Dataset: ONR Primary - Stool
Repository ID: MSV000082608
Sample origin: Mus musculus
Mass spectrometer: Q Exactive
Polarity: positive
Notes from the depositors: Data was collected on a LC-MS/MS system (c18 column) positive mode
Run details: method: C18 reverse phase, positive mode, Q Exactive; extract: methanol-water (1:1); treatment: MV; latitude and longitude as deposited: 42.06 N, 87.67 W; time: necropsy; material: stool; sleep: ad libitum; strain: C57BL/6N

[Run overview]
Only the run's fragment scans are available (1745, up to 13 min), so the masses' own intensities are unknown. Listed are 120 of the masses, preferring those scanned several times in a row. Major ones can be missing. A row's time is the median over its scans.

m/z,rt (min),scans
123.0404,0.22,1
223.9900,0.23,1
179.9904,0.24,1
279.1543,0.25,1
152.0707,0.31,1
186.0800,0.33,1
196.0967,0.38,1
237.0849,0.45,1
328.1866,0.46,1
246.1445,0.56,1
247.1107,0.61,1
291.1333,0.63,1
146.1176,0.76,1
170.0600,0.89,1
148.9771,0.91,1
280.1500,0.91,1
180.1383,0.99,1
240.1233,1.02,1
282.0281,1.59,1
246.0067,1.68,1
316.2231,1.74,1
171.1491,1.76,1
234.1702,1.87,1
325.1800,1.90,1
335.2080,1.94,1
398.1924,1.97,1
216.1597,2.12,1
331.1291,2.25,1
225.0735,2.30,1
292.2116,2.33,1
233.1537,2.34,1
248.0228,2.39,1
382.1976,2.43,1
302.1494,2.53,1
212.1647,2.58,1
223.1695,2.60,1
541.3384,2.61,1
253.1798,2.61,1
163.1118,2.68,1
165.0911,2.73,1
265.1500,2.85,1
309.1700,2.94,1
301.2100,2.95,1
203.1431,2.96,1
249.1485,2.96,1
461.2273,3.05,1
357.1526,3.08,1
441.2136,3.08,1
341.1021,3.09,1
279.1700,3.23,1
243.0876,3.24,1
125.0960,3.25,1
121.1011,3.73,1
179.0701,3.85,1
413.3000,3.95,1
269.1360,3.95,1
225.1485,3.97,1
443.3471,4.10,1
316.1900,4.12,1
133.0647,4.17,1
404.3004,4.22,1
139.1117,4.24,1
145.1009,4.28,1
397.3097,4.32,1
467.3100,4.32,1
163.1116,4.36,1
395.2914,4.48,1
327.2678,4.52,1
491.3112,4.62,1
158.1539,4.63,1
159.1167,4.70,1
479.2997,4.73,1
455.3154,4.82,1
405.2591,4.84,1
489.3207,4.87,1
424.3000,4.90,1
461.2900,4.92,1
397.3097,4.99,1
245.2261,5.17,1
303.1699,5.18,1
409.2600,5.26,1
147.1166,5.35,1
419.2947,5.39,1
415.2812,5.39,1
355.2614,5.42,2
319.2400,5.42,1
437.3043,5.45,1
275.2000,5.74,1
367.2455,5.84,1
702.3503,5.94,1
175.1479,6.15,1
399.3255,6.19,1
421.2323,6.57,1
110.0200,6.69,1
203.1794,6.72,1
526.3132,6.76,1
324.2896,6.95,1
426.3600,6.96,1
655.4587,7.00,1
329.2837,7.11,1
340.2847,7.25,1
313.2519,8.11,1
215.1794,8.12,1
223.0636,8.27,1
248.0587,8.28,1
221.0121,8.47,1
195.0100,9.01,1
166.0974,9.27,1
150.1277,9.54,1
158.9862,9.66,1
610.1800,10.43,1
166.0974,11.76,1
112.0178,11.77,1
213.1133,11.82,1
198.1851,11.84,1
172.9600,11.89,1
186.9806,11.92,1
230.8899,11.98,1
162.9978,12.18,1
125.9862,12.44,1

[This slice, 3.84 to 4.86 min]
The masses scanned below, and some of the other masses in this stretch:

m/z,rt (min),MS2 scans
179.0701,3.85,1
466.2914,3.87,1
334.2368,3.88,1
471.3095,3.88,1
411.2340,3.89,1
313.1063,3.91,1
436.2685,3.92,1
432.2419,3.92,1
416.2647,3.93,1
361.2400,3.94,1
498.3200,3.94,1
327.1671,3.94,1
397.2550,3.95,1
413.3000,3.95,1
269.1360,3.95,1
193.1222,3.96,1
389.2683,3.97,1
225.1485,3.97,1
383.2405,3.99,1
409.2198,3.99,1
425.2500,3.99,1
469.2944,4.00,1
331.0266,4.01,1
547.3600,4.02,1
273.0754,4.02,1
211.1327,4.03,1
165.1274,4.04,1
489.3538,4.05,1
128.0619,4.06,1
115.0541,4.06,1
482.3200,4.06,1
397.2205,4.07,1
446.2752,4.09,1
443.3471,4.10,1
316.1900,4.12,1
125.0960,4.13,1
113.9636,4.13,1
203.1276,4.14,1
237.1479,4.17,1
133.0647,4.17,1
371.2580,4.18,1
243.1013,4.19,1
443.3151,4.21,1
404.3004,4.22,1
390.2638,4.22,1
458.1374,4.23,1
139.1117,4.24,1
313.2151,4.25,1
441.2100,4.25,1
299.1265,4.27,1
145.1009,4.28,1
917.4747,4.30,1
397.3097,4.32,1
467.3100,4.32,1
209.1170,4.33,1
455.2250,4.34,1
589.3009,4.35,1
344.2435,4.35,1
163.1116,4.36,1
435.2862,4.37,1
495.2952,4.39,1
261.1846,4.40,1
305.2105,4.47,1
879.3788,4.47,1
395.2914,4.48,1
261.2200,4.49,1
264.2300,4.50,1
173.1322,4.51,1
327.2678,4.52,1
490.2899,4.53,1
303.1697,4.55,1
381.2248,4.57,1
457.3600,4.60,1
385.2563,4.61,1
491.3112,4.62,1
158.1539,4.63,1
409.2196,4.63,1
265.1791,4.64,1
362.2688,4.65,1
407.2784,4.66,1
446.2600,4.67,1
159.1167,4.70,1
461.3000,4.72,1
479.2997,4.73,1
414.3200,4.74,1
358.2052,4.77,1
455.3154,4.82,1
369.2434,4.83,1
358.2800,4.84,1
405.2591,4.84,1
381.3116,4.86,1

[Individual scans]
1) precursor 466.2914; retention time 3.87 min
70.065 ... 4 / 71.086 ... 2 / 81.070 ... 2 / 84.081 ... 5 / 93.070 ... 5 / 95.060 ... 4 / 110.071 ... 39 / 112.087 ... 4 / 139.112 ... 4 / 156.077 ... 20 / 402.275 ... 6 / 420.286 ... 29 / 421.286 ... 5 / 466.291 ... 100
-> Tentative composition C24H40N3O6+. Estimated probability 0.64.
Annotated peaks: 70.065: C4H8N+ | 71.086: C5H11+ | 81.070: C6H9+ | 84.081: C5H10N+ | 93.070: C7H9+ | 95.060: C5H7N2+ | 110.071: C5H8N3+ | 112.087: C5H10N3+ | 139.112: C9H15O+ | 156.077: C6H10N3O2+ | 402.275: C23H36N3O3+ loss of CH2O2 + H2O | 420.286: C23H38N3O4+ loss of CH2O2 | 466.291: C24H40N3O6+ (precursor)

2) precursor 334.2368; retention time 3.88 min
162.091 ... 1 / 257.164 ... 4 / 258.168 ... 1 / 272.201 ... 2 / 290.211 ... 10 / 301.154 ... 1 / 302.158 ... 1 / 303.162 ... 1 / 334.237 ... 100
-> Tentative composition C20H32NO3+. This scan alone may not settle the call. Estimated probability 0.80.
Annotated peaks: 162.091: C10H12NO+ loss of C10H20O2 | 272.201: C18H26NO+ loss of C2H6O2 | 290.211: C18H28NO2+ loss of C2H4O | 334.237: C20H32NO3+ (precursor)

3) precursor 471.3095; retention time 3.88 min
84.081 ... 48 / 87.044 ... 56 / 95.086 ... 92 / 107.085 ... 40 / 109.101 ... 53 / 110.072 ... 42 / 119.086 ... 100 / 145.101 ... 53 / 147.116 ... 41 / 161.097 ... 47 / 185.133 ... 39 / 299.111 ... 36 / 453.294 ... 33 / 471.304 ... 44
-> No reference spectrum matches. No confident formula. Low-mass fragments fit 147.116 C11H15+, 145.101 C11H13+, 119.086 C9H11+, 109.101 C8H13+, 107.085 C8H11+, 95.086 C7H11+, 87.044 C4H7O2+, 84.081 C5H10N+.

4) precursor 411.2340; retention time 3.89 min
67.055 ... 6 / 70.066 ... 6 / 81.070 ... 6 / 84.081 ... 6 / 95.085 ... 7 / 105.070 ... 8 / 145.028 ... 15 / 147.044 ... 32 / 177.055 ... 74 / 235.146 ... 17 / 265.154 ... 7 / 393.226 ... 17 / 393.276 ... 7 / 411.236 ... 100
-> Likely formula C20H36O7 ([M+Na]+, ion C20H36NaO7+). Estimated probability 0.71.
Annotated peaks: 67.055: C5H7+ | 81.070: C6H9+ | 95.085: C7H11+ | 105.070: C8H9+ | 145.028: C9H5O2+ | 147.044: C9H7O2+ | 177.055: C10H9O3+ | 393.226: C20H34NaO6+ loss of H2O | 411.236: C20H36NaO7+ (precursor)

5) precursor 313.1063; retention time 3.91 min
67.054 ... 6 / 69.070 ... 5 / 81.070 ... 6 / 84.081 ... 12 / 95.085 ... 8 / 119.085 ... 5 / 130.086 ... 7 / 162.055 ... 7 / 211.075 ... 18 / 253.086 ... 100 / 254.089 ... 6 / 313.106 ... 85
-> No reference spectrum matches. Ranked ion formulas (unconfirmed): C10H21N2O7S+, score 0.80. The first would be C10H20N2O7S as [M+H]+. Under C10H21N2O7S+: assigned ions: 253.086 C8H17N2O5S+, 211.075 C6H15N2O4S+, 162.055 C9H8NO2+, 130.086 C6H12NO2+, 119.085 C9H11+, 95.085 C7H11+, 84.081 C5H10N+, 81.070 C6H9+, 69.070 C5H9+, 67.054 C5H7+. Neutral losses: C2H4O2 to 253.086.

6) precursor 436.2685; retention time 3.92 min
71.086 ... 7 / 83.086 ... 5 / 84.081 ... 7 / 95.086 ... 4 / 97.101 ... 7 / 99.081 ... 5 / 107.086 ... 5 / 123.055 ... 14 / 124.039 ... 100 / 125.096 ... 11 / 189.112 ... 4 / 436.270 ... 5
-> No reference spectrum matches. Ranked ion formulas (unconfirmed): C24H38NO6+, score 0.77. Under C24H38NO6+: fragments: 189.112 C9H17O4+, 125.096 C8H13O+, 107.086 C8H11+, 99.081 C6H11O+, 97.101 C7H13+, 95.086 C7H11+, 83.086 C6H11+, 71.086 C5H11+.

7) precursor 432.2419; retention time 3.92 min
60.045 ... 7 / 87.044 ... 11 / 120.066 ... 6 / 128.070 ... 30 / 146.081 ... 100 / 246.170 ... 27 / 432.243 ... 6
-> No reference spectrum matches. Ranked ion formulas (unconfirmed): C21H38NO6S+, score 0.25. Low-mass fragments fit 146.081 C6H12NO3+, 128.070 C6H10NO2+, 120.066 C4H10NO3+, 87.044 C4H7O2+, 60.045 C2H6NO+.

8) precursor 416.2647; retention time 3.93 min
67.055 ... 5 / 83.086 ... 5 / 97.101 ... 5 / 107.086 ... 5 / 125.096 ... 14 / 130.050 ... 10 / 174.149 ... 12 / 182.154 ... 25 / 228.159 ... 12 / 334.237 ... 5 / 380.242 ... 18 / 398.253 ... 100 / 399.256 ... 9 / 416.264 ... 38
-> Tentative composition C21H38NO7+. Estimated probability 0.50.
Annotated peaks: 67.055: C5H7+ | 83.086: C6H11+ | 97.101: C7H13+ | 107.086: C8H11+ | 125.096: C8H13O+ | 130.050: C5H8NO3+ | 174.149: C9H20NO2+ | 182.154: C11H20NO+ | 228.159: C12H22NO3+ loss of C9H16O4 | 334.237: C20H32NO3+ | 380.242: C21H34NO5+ loss of 2 H2O | 398.253: C21H36NO6+ loss of H2O | 416.264: C21H38NO7+ (precursor)

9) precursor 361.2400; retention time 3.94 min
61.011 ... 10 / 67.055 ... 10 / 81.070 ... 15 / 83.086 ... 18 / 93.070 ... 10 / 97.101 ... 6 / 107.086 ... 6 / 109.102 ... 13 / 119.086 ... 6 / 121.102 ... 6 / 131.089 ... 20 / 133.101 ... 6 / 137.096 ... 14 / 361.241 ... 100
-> C19H37O4S+ fits the precursor's mass; [M+H]+ of C19H36O4S. Structure not assigned.
Annotated peaks: 61.011: C2H5S+ | 67.055: C5H7+ | 81.070: C6H9+ | 83.086: C6H11+ | 93.070: C7H9+ | 97.101: C7H13+ | 107.086: C8H11+ | 109.102: C8H13+ | 119.086: C9H11+ | 121.102: C9H13+ | 131.089: C7H15S+ | 133.101: C10H13+ | 137.096: C9H13O+ | 361.241: C19H37O4S+ (precursor)

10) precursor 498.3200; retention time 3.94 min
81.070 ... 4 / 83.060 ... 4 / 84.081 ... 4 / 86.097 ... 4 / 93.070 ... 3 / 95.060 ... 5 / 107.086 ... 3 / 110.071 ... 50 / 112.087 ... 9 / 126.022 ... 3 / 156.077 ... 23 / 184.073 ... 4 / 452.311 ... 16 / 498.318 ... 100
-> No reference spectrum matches. No confident formula. Low-mass fragments fit 112.087 C5H10N3+, 110.071 C5H8N3+, 107.086 C8H11+, 95.060 C5H7N2+, 93.070 C7H9+, 86.097 C5H12N+, 84.081 C5H10N+, 83.060 C4H7N2+, 81.070 C6H9+.

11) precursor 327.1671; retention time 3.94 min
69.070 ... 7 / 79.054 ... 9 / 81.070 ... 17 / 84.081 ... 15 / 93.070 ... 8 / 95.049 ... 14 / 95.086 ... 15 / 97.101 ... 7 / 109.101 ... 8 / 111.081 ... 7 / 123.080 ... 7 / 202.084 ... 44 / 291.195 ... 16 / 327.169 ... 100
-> Tentative composition C17H24N2NaO3+. This scan alone may not settle the call. Estimated probability 0.80.
Annotated peaks: 69.070: C5H9+ | 79.054: C6H7+ | 81.070: C6H9+ | 84.081: C5H10N+ | 93.070: C7H9+ | 95.049: C6H7O+ | 95.086: C7H11+ | 97.101: C7H13+ | 109.101: C8H13+ | 111.081: C7H11O+ | 123.080: C8H11O+ | 202.084: C10H13NNaO2+ loss of C7H11NO | 327.169: C17H24N2NaO3+ (precursor)

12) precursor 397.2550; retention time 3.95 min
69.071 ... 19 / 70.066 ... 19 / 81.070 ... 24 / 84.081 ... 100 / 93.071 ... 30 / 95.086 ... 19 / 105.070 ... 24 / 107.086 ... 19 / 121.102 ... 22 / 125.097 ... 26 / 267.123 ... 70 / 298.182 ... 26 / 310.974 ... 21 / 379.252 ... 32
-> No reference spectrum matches. No confident formula. Low-mass fragments fit 121.102 C9H13+, 107.086 C8H11+, 105.070 C8H9+, 95.086 C7H11+, 84.081 C5H10N+, 81.070 C6H9+, 70.066 C4H8N+.

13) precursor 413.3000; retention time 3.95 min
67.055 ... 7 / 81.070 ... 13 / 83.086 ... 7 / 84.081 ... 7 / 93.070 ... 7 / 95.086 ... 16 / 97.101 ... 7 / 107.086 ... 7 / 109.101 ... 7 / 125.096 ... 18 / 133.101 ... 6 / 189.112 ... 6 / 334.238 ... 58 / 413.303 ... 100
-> Tentative composition C22H41N2O5+. This scan alone may not settle the call. Estimated probability 0.79.
Annotated peaks: 67.055: C5H7+ | 81.070: C6H9+ | 83.086: C6H11+ | 84.081: C5H10N+ | 93.070: C7H9+ | 95.086: C7H11+ | 97.101: C7H13+ | 107.086: C8H11+ | 109.101: C8H13+ | 125.096: C8H13O+ | 133.101: C10H13+ | 189.112: C9H17O4+ | 334.238: C20H32NO3+ | 413.303: C22H41N2O5+ (precursor)

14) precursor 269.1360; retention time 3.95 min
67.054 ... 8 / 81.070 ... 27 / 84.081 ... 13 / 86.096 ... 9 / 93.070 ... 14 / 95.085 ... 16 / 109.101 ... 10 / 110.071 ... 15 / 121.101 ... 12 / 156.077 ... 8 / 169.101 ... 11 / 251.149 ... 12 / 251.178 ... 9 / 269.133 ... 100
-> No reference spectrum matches. No confident formula. Low-mass fragments fit 169.101 C13H13+, 156.077 C6H10N3O2+, 121.101 C9H13+, 110.071 C5H8N3+, 109.101 C8H13+, 95.085 C7H11+, 93.070 C7H9+, 86.096 C5H12N+, 84.081 C5H10N+, 81.070 C6H9+, 67.054 C5H7+.

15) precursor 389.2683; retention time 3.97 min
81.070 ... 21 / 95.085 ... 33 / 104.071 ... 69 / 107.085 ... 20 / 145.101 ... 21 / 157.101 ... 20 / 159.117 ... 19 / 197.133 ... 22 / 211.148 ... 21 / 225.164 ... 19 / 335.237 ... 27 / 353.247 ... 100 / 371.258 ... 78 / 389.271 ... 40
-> Tentative composition C24H37O4+. Estimated probability 0.76. Class: Steroids and steroid derivatives.
Annotated peaks: 81.070: C6H9+ | 95.085: C7H11+ | 107.085: C8H11+ | 145.101: C11H13+ | 157.101: C12H13+ | 159.117: C12H15+ | 197.133: C15H17+ loss of C9H20O4 | 211.148: C16H19+ loss of C8H18O4 | 225.164: C17H21+ loss of C7H16O4 | 335.237: C24H31O+ loss of 3 H2O | 353.247: C24H33O2+ loss of 2 H2O | 371.258: C24H35O3+ loss of H2O | 389.271: C24H37O4+ (precursor)

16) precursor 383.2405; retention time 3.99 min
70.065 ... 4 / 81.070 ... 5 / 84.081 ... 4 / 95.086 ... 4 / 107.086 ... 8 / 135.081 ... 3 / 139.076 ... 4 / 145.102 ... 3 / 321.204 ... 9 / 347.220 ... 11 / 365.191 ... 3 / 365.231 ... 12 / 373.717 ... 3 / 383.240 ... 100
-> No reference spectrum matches. No confident formula. Neutral losses: H2O to 365.231, 2 H2O to 347.220. Low-mass fragments fit 145.102 C11H13+, 135.081 C9H11O+, 107.086 C8H11+, 95.086 C7H11+, 84.081 C5H10N+, 81.070 C6H9+, 70.065 C4H8N+.

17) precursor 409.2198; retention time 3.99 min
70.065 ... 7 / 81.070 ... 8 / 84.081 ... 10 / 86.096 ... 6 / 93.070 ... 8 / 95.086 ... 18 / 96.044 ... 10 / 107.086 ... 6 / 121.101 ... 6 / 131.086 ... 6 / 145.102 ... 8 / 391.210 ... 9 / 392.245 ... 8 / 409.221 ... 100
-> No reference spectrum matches. No confident formula. Neutral losses: H2O to 391.210. Low-mass fragments fit 145.102 C11H13+, 131.086 C10H11+, 121.101 C9H13+, 107.086 C8H11+, 96.044 C5H6NO+, 95.086 C7H11+, 93.070 C7H9+, 86.096 C5H12N+, 84.081 C5H10N+, 81.070 C6H9+, 70.065 C4H8N+.

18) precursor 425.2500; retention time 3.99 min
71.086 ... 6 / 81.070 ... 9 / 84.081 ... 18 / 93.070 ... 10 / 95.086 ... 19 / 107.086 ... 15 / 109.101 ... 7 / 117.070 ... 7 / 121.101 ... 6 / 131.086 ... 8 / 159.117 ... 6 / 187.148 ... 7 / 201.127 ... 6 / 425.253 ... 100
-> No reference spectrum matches. No confident formula. Low-mass fragments fit 159.117 C12H15+, 131.086 C10H11+, 121.101 C9H13+, 117.070 C9H9+, 109.101 C8H13+, 107.086 C8H11+, 95.086 C7H11+, 93.070 C7H9+, 84.081 C5H10N+, 81.070 C6H9+, 71.086 C5H11+.

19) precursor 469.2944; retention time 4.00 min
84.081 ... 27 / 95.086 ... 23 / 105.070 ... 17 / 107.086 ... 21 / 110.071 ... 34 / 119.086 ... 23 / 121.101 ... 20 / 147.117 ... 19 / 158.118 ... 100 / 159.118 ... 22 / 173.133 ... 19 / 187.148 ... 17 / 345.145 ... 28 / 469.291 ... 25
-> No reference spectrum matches. No confident formula. Low-mass fragments fit 173.133 C13H17+, 158.118 C8H16NO2+, 147.117 C11H15+, 121.101 C9H13+, 119.086 C9H11+, 110.071 C5H8N3+, 107.086 C8H11+, 105.070 C8H9+, 95.086 C7H11+, 84.081 C5H10N+.

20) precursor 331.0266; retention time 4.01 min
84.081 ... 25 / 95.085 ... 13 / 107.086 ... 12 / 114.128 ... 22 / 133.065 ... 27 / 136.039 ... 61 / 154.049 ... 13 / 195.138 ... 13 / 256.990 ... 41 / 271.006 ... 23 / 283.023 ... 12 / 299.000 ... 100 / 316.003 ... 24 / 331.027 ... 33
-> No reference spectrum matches. No confident formula. Neutral losses: CH4O to 299.000, CH4S to 283.023, C2H4O2 to 271.006. Low-mass fragments fit 114.128 C7H16N+, 107.086 C8H11+, 95.085 C7H11+, 84.081 C5H10N+.

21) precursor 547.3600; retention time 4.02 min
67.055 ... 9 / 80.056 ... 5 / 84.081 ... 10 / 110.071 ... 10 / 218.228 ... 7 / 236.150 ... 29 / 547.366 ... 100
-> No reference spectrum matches. No confident formula. Low-mass fragments fit 110.071 C5H8N3+, 84.081 C5H10N+, 67.055 C5H7+.

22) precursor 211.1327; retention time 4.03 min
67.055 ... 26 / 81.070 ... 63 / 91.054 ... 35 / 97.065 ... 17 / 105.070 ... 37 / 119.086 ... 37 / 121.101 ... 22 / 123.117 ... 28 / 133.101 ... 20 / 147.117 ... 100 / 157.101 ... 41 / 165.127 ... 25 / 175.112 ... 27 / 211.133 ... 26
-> A weak lead: FA 12:2;O2, C12H20O4, [M+H-H2O]+. Estimated probability 0.50.
Annotated peaks: 67.055: C5H7+ loss of C7H12O3 | 81.070: C6H9+ loss of C6H10O3 | 91.054: C7H7+ loss of C5H12O3 | 97.065: C6H9O+ loss of C6H10O2 | 105.070: C8H9+ loss of C4H10O3 | 119.086: C9H11+ loss of C3H8O3 | 121.101: C9H13+ loss of C3H6O3 | 123.117: C9H15+ loss of C3H4O3 | 133.101: C10H13+ loss of C2H6O3 | 147.117: C11H15+ loss of CH2O2 + H2O | 157.101: C12H13+ loss of 3 H2O | 165.127: C11H17O+ loss of CH2O2 | 175.112: C12H15O+ loss of 2 H2O | 211.133: C12H19O3+ (precursor)

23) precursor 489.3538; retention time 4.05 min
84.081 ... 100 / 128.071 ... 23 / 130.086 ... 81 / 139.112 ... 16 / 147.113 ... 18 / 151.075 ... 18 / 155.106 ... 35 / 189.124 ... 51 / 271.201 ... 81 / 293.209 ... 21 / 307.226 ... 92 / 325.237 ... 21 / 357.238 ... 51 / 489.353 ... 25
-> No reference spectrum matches. Ranked ion formulas (unconfirmed): C26H45N6O3+, score 0.09. Low-mass fragments fit 155.106 C9H15O2+, 147.113 C6H15N2O2+, 130.086 C6H12NO2+, 128.071 C6H10NO2+, 84.081 C5H10N+.

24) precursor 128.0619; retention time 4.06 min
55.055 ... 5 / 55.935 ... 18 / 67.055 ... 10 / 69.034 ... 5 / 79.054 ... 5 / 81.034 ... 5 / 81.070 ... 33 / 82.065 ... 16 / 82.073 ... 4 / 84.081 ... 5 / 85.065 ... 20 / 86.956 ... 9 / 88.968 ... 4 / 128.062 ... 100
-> Likely inorganic or metal-containing ion. This scan alone may not settle the call. Estimated probability 0.78.

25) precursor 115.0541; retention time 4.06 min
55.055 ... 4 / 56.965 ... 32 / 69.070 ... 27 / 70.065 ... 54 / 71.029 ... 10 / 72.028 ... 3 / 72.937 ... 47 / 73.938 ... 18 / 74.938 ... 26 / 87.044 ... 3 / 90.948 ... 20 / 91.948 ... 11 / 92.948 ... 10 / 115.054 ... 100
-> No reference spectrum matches. No confident formula.

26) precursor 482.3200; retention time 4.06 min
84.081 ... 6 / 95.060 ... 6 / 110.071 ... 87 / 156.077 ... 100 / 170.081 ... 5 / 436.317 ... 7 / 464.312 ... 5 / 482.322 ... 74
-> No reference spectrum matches. Ranked ion formulas (unconfirmed): C25H44N3O6+, score 0.30. Low-mass fragments fit 156.077 C6H10N3O2+, 110.071 C5H8N3+, 95.060 C5H7N2+, 84.081 C5H10N+.

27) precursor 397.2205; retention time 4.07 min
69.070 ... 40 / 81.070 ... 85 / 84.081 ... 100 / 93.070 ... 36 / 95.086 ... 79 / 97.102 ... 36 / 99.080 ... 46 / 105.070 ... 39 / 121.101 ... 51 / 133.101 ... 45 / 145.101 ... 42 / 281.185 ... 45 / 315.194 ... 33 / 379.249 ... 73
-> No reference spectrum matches. No confident formula. Low-mass fragments fit 145.101 C11H13+, 133.101 C10H13+, 121.101 C9H13+, 105.070 C8H9+, 99.080 C6H11O+, 97.102 C7H13+, 95.086 C7H11+, 93.070 C7H9+, 84.081 C5H10N+, 81.070 C6H9+, 69.070 C5H9+.

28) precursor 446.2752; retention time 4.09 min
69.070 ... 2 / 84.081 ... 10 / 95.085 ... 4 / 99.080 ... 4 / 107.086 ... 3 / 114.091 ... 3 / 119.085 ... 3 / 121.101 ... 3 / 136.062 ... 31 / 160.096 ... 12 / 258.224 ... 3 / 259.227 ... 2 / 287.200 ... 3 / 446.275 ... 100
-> Tentative composition C23H36N5O4+. Another ion of the same compound would help confirm this. Estimated probability 0.53.
Annotated peaks: 69.070: C5H9+ | 84.081: C5H10N+ | 95.085: C7H11+ | 99.080: C6H11O+ | 107.086: C8H11+ | 114.091: C6H12NO+ | 119.085: C9H11+ | 121.101: C9H13+ | 136.062: C5H6N5+ | 160.096: C7H14NO3+ | 259.227: C15H31O3+ loss of C8H5N5O | 287.200: C19H27O2+ loss of C4H9N5O2 | 446.275: C23H36N5O4+ (precursor)

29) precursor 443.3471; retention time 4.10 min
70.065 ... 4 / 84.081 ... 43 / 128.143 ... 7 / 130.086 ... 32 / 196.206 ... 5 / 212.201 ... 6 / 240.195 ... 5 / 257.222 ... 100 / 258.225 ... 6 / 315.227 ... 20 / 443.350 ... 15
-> Likely formula C24H46N2O5 ([M+H]+, ion C24H47N2O5+). This scan alone may not settle the call. Estimated probability 0.71.
Annotated peaks: 70.065: C4H8N+ | 84.081: C5H10N+ | 128.143: C8H18N+ | 130.086: C6H12NO2+ | 196.206: C13H26N+ | 212.201: C13H26NO+ | 240.195: C14H26NO2+ | 257.222: C14H29N2O2+ loss of C10H18O3 | 315.227: C16H31N2O4+ loss of C8H16O | 443.350: C24H47N2O5+ (precursor)

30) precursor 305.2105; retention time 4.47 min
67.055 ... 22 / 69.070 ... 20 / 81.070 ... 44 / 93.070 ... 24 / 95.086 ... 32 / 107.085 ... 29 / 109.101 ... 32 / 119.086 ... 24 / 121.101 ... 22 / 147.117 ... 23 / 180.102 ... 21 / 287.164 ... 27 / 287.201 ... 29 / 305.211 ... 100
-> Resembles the [M+H-H2O]+ spectrum of FA 18:3;O2 (m/z 293.2111); the precursor differs by +C. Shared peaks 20, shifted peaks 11. That gives C19H29O3+. The formula is firmer than the structure.
Annotated peaks: 67.055: C5H7+ | 69.070: C5H9+ | 81.070: C6H9+ | 93.070: C7H9+ | 95.086: C7H11+ | 107.085: C8H11+ loss of C11H18O3 | 109.101: C8H13+ loss of C11H16O3 | 119.086: C9H11+ loss of C10H18O3 | 121.101: C9H13+ loss of C10H16O3 | 147.117: C11H15+ loss of C8H14O3 | 287.201: C19H27O2+ loss of H2O | 305.211: C19H29O3+ (precursor)

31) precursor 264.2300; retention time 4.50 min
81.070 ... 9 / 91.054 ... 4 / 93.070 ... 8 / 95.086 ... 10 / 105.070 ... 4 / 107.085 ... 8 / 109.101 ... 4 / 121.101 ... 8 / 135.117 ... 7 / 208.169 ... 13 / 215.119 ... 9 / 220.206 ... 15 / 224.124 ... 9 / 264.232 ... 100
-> Tentative composition C17H30NO+. Estimated probability 0.79.
Annotated peaks: 81.070: C6H9+ loss of C11H21NO | 91.054: C7H7+ loss of C10H23NO | 93.070: C7H9+ loss of C10H21NO | 95.086: C7H11+ loss of C10H19NO | 105.070: C8H9+ loss of C9H21NO | 107.085: C8H11+ loss of C9H19NO | 109.101: C8H13+ loss of C9H17NO | 121.101: C9H13+ loss of C8H17NO | 135.117: C10H15+ loss of C7H15NO | 208.169: C13H22NO+ loss of C4H8 | 220.206: C15H26N+ loss of C2H4O | 264.232: C17H30NO+ (precursor)

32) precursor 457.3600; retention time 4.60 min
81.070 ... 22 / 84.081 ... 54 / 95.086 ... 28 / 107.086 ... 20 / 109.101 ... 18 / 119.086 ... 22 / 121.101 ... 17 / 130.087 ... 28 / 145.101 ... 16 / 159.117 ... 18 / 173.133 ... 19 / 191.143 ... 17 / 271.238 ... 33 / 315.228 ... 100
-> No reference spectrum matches. No confident formula. Low-mass fragments fit 173.133 C13H17+, 159.117 C12H15+, 145.101 C11H13+, 130.087 C6H12NO2+, 121.101 C9H13+, 119.086 C9H11+, 109.101 C8H13+, 107.086 C8H11+, 95.086 C7H11+, 84.081 C5H10N+, 81.070 C6H9+.

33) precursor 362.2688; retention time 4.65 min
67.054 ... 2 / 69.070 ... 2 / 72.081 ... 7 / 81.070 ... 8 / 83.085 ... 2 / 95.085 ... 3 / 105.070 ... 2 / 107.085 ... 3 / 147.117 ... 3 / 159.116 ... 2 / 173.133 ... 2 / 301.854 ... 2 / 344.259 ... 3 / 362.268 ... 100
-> The ion is C22H36NO3+. Estimated probability 0.98.
Annotated peaks: 67.054: C5H7+ | 69.070: C5H9+ | 72.081: C4H10N+ | 81.070: C6H9+ | 83.085: C6H11+ | 95.085: C7H11+ | 105.070: C8H9+ | 107.085: C8H11+ | 147.117: C11H15+ | 159.116: C12H15+ | 173.133: C13H17+ loss of C9H19NO3 | 344.259: C22H34NO2+ loss of H2O | 362.268: C22H36NO3+ (precursor)

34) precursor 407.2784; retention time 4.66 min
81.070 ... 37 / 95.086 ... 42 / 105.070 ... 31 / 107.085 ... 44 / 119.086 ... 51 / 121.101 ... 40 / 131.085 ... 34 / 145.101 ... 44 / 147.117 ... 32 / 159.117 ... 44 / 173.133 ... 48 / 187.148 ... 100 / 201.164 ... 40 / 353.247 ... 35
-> The ion is C24H39O5+. Estimated probability 0.97.
Annotated peaks: 81.070: C6H9+ | 95.086: C7H11+ | 105.070: C8H9+ | 107.085: C8H11+ | 119.086: C9H11+ | 121.101: C9H13+ | 131.085: C10H11+ | 145.101: C11H13+ | 147.117: C11H15+ | 159.117: C12H15+ | 173.133: C13H17+ | 187.148: C14H19+ | 201.164: C15H21+ | 353.247: C24H33O2+ loss of 3 H2O

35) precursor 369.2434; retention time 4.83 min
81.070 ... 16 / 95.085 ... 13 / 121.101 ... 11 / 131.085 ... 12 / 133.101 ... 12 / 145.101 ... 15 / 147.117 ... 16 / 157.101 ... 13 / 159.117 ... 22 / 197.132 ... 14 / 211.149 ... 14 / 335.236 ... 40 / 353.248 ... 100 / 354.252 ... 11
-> Level 3: related to the [M+H-H2O]+ ion of a known compound, CC(C=CC(=O)O)C1CCC2C3C(=O)CC4CC(O)CCC4(C)C3CCC12C, with -H2 (-2.0157 Da). (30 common, 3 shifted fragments) Ion formula C24H33O3+. The scaffold is a hypothesis.
Annotated peaks: 131.085: C10H11+ | 133.101: C10H13+ | 145.101: C11H13+ | 147.117: C11H15+ | 157.101: C12H13+ | 159.117: C12H15+ | 197.132: C15H17+ loss of C9H16O3 | 211.149: C16H19+ loss of C8H14O3

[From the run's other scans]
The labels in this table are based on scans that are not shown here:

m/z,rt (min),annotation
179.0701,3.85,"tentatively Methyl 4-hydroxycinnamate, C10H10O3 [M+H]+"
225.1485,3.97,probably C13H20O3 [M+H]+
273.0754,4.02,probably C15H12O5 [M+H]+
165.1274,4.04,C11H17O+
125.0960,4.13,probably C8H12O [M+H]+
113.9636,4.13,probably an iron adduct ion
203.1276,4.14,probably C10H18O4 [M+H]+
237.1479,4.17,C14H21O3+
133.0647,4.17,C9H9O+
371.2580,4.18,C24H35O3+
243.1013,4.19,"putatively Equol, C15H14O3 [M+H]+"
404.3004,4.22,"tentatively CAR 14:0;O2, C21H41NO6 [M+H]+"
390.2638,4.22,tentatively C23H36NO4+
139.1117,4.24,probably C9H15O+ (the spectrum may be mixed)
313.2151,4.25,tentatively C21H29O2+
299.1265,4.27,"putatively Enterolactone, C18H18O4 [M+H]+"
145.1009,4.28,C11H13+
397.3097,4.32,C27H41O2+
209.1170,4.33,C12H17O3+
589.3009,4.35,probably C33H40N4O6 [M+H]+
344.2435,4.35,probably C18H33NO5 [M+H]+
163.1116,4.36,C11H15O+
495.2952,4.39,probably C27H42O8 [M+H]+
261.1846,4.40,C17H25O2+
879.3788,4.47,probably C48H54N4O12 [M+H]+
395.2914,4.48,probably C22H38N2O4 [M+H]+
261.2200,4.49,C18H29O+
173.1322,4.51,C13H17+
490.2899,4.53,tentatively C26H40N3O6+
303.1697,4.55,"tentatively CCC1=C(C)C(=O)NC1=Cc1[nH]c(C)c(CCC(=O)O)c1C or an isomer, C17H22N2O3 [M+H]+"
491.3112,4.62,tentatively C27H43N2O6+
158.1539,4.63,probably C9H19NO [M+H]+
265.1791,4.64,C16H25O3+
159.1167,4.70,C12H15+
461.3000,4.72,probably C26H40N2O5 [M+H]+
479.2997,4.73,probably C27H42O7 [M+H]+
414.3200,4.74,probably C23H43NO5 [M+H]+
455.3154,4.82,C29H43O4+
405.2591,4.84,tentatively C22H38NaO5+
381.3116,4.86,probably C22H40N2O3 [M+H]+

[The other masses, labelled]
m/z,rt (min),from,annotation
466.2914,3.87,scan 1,tentatively C24H40N3O6+
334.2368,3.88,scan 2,tentatively C20H32NO3+
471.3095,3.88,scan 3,no label
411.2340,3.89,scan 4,probably C20H36O7 [M+Na]+
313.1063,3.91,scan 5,no label
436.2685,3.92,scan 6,no label
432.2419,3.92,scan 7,no label
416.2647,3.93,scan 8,tentatively C21H38NO7+
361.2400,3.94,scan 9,probably C19H36O4S [M+H]+
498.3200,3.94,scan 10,no label
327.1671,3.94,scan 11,tentatively C17H24N2NaO3+
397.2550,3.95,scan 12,no label
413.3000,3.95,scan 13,tentatively C22H41N2O5+
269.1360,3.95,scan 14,no label
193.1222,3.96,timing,probably [M+H-2H2O]+ of the molecule that gives 211.1327 (tentatively FA 12:2;O2)
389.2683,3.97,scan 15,tentatively C24H37O4+
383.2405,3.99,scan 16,no label
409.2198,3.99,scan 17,no label
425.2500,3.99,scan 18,no label
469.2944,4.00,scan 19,no label
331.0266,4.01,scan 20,no label
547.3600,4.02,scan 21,no label
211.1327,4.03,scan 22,"tentatively FA 12:2;O2, C12H20O4 [M+H-H2O]+"
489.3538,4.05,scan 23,no label
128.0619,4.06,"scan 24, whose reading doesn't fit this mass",no label
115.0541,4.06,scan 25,no label
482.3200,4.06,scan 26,no label
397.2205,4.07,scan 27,no label
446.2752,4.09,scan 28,tentatively C23H36N5O4+
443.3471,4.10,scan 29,probably C24H46N2O5 [M+H]+
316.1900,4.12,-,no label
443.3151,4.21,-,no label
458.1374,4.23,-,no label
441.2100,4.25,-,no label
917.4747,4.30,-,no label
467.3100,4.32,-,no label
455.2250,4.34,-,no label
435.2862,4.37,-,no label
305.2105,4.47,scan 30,C19H29O3+
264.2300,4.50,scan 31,tentatively C17H30NO+
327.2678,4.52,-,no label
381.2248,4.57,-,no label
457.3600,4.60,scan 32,no label
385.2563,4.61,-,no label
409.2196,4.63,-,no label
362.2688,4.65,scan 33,C22H36NO3+
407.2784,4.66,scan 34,C24H39O5+
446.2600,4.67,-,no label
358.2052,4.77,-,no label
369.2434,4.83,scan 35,C24H33O3+
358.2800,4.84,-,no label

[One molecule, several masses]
- At 4.03 min, 2 masses probably come from one molecule, tentatively FA 12:2;O2 (C12H20O4): 211.1327 [M+H-H2O]+ and 193.1222 [M+H-2H2O]+.